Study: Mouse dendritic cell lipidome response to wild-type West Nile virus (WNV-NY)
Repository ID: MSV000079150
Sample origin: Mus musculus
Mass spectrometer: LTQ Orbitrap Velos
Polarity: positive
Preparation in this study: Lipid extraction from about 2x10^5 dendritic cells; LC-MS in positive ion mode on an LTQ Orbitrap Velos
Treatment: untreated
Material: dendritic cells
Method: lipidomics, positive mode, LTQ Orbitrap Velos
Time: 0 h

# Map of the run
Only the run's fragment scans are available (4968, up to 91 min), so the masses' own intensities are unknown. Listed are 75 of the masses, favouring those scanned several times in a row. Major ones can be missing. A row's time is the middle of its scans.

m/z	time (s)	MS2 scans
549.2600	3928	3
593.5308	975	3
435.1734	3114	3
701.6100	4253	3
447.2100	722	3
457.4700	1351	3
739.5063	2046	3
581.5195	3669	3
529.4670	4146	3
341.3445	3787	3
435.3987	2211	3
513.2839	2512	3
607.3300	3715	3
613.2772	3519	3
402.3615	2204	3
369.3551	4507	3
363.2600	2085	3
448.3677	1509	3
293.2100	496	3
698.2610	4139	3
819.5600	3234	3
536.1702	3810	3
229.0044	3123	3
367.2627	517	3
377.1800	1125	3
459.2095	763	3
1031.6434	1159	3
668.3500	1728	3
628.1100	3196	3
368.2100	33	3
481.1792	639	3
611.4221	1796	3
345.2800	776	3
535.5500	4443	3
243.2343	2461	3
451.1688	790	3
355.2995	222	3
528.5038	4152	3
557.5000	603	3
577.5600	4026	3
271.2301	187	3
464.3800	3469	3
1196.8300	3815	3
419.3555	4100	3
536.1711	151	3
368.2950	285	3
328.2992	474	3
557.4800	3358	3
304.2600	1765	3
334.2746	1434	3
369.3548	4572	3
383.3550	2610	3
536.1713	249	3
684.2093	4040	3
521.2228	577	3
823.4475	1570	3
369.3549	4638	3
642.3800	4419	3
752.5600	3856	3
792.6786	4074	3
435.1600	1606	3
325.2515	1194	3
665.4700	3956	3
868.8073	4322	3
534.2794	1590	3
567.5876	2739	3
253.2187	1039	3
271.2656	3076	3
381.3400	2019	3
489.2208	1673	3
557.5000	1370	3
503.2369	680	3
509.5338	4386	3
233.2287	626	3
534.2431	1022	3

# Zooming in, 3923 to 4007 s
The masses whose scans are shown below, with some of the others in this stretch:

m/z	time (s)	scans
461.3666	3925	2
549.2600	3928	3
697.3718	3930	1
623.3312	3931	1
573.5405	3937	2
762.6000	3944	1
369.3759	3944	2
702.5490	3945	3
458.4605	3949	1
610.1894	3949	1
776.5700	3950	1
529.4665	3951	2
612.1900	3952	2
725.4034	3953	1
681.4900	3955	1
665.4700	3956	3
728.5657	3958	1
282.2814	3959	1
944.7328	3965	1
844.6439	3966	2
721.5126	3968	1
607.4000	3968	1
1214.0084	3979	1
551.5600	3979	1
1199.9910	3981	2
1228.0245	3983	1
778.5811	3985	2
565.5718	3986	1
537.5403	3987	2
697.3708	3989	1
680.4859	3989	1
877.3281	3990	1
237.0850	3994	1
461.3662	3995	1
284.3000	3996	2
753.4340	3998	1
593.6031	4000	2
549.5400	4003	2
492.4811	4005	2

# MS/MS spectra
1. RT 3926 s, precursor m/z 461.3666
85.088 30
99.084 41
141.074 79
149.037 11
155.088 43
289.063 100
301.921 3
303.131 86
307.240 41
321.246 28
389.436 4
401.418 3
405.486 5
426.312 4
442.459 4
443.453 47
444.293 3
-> Ion formula C29H49O4+; adduct and structure open. This scan alone may not settle the call. Much of the strong signal is not assigned to this ion.

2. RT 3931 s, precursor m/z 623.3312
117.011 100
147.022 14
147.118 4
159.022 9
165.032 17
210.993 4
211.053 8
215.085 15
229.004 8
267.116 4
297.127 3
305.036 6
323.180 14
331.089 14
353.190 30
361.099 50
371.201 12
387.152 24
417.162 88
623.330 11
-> Candidate ion formulas, none certain: C33H53O7P2+ 0.69. If right, neutral C33H52O7P2, [M+H]+. Under C33H53O7P2+: fragments: 417.162 C19H31O6P2+, 387.152 C18H29O5P2+, 361.099 C15H23O6P2+, 353.190 C19H30O4P+, 331.089 C14H21O5P2+, 323.180 C18H28O3P+, 305.036 C11H15O6P2+, 267.116 C14H20O3P+, 229.004 C5H11O6P2+, 215.085 C10H16O3P+, 211.053 C10H12O3P+, 210.993 C5H9O5P2+, 165.032 C5H10O4P+, 159.022 C6H8O3P+, 147.022 C5H8O3P+.

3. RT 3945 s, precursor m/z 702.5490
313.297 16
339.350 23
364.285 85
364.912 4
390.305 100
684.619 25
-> Best ion formula, uncertain: C39H77NO7P+. This scan alone may not settle the call. Much of the strong signal is not assigned to this ion.

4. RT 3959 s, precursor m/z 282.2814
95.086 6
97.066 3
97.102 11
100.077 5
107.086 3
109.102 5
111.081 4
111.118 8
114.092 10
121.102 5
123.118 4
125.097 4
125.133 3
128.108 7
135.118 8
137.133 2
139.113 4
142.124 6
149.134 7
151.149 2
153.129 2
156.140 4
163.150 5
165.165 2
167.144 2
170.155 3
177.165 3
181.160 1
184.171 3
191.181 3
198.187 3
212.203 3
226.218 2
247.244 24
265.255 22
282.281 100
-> Tentatively the lipid FA 18:1 amide (C18H35NO, [M+H]+).
Annotated peaks:
95.086: C7H11+
97.066: C6H9O+
97.102: C7H13+
100.077: C5H10NO+
107.086: C8H11+
109.102: C8H13+
111.081: C7H11O+
111.118: C8H15+
114.092: C6H12NO+
121.102: C9H13+
123.118: C9H15+
125.097: C8H13O+
125.133: C9H17+
128.108: C7H14NO+
135.118: C10H15+
137.133: C10H17+
139.113: C9H15O+
142.124: C8H16NO+
149.134: C11H17+
151.149: C11H19+
153.129: C10H17O+
156.140: C9H18NO+
165.165: C12H21+
167.144: C11H19O+
170.155: C10H20NO+
181.160: C12H21O+
184.171: C11H22NO+ (loss of C7H14)
198.187: C12H24NO+ (loss of C6H12)
212.203: C13H26NO+ (loss of C5H10)
226.218: C14H28NO+ (loss of C4H8)
247.244: C18H31+ (loss of H2O + NH3)
265.255: C18H33O+ (loss of NH3)
282.281: C18H36NO+ precursor

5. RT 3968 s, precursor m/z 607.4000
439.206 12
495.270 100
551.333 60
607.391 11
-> Ion C38H56O4P+, likely [M+H]+ of C38H55O4P; structure open.
Chance of each structure for C38H55O4P [M+H]+:
16% CC(C)(C)c1ccc(OP(=O)(Oc2ccc(C(C)(C)C)cc2C(C)(C)C)Oc2ccc(C(C)(C)C)cc2C(C)(C)C)cc1 (in silico)
4% (2-tert-butylphenyl) bis(2,4-ditert-butylphenyl) phosphate, CC(C)(C)c1ccc(OP(=O)(Oc2ccccc2C(C)(C)C)Oc2ccc(C(C)(C)C)cc2C(C)(C)C)c(C(C)(C)C)c1
80% something else
Annotated peaks:
439.206: C26H32O4P+
495.270: C30H40O4P+
551.333: C34H48O4P+ (loss of C4H8)
607.391: C38H56O4P+ precursor

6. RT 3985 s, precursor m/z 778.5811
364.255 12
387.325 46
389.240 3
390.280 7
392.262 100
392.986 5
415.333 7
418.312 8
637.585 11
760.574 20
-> Ion formula C45H81NO7P+; adduct and structure open. Class: Glycerophospholipids. This scan alone may not settle the call.
Annotated peaks:
390.280: C20H41NO4P+
392.262: C26H34NO2+
418.312: C22H45NO4P+
637.585: C43H75NO2+•

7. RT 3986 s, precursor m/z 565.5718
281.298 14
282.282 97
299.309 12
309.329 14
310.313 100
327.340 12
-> [M+H]+ of C36H72N2O2; probably N-[2-(hexadecanoylamino)ethyl]octadecanamide, CCCCCCCCCCCCCCCCCC(=O)NCCNC(=O)CCCCCCCCCCCCCCC or a near isomer. Class: Fatty Acyls.
Annotated peaks:
281.298: C18H37N2+
282.282: C18H36NO+
299.309: C18H39N2O+
309.329: C20H41N2+
310.313: C20H40NO+
327.340: C20H43N2O+

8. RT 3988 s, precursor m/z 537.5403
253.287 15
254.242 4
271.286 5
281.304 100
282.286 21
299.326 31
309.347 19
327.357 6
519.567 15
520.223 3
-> Best ion formula, uncertain: C34H69N2O2+. Much of the strong signal is not assigned to this ion.

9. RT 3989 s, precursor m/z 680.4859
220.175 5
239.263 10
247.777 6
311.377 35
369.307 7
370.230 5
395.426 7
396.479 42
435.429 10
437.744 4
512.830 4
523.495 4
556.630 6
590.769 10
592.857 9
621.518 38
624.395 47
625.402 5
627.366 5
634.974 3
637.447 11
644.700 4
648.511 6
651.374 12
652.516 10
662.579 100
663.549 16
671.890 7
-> Best ion formula, uncertain: C42H67NO4P+. This ion alone may not settle the call. Much of the strong signal is not assigned to this ion.

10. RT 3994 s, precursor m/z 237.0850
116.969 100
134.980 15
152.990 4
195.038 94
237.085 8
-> Likely calcium adduct ion: CaC8H21O3S+.

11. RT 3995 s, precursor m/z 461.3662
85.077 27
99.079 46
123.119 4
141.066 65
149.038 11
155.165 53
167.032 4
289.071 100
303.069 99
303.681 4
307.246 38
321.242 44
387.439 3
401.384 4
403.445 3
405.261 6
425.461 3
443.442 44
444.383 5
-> Best ion formula, uncertain: C29H49O4+. This scan alone may not settle the call. Much of the strong signal is not assigned to this ion.

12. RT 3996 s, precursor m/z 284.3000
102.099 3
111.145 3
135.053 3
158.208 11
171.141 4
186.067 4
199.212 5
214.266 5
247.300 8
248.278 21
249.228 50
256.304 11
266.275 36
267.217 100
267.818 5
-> Neutral losses: CO to 256.304, 2 H2O to 248.278.

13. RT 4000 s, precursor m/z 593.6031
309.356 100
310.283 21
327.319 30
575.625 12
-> Best ion formula, uncertain: C38H77N2O2+. Much of the strong signal is not assigned to this ion.

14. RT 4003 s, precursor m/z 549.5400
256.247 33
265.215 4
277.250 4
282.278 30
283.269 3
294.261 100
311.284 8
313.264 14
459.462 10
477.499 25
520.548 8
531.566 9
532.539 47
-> Ion formula C35H69N2O2+; adduct and structure open. This scan alone may not settle the call. Much of the strong signal is not assigned to this ion.

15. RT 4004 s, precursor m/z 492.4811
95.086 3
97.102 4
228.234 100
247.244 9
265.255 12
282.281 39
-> Ion C32H62NO2+, likely [M+H]+ of C32H61NO2; structure open. Class: Fatty Acyls.
Chance of each structure for C32H61NO2 [M+H]+:
20% CCCCCCCCC=CCCCCCCCC(=O)NC(=O)CCCCCCCCCCCCC (in silico)
80% something else
Annotated peaks:
228.234: C14H30NO+
247.244: C18H31+
265.255: C18H33O+
282.281: C18H36NO+

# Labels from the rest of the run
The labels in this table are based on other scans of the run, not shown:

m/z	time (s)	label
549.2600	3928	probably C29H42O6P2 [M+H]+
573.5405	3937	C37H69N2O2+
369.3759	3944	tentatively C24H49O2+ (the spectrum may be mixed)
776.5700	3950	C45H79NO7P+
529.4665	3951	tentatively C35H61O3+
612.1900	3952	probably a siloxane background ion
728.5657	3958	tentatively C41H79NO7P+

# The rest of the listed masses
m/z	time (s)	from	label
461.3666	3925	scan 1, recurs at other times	probably C29H49O4+ (the spectrum may be mixed) (perhaps background, or a peak's tail)
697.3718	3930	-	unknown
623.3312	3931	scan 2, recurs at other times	unknown (perhaps background, or a peak's tail)
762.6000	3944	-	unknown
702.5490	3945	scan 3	tentatively C39H77NO7P+ (the spectrum may be mixed)
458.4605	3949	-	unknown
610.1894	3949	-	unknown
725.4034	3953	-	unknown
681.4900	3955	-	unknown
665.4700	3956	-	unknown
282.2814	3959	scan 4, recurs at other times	tentatively FA 18:1 amide, C18H35NO [M+H]+, usually a lab contaminant (perhaps background, or a peak's tail)
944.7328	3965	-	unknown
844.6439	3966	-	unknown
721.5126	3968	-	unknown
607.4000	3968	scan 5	probably C38H55O4P [M+H]+
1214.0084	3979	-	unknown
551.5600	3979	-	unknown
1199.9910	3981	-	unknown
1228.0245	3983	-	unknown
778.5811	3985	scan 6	probably C45H81NO7P+
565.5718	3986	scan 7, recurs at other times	likely N-[2-(hexadecanoylamino)ethyl]octadecanamide or an isomer, C36H72N2O2 [M+H]+, usually a lab contaminant (perhaps background, or a peak's tail)
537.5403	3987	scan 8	tentatively C34H69N2O2+ (the spectrum may be mixed)
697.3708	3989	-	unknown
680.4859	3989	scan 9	tentatively C42H67NO4P+ (the spectrum may be mixed)
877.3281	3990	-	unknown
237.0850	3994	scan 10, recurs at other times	probably a calcium adduct ion (perhaps background, or a peak's tail)
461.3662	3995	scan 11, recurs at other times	tentatively C29H49O4+ (the spectrum may be mixed) (perhaps background, or a peak's tail)
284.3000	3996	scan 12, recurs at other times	unknown (perhaps background, or a peak's tail)
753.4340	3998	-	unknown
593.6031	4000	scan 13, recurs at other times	tentatively C38H77N2O2+ (the spectrum may be mixed) (perhaps background, or a peak's tail)
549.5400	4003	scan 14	probably C35H69N2O2+ (the spectrum may be mixed)
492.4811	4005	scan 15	probably C32H61NO2 [M+H]+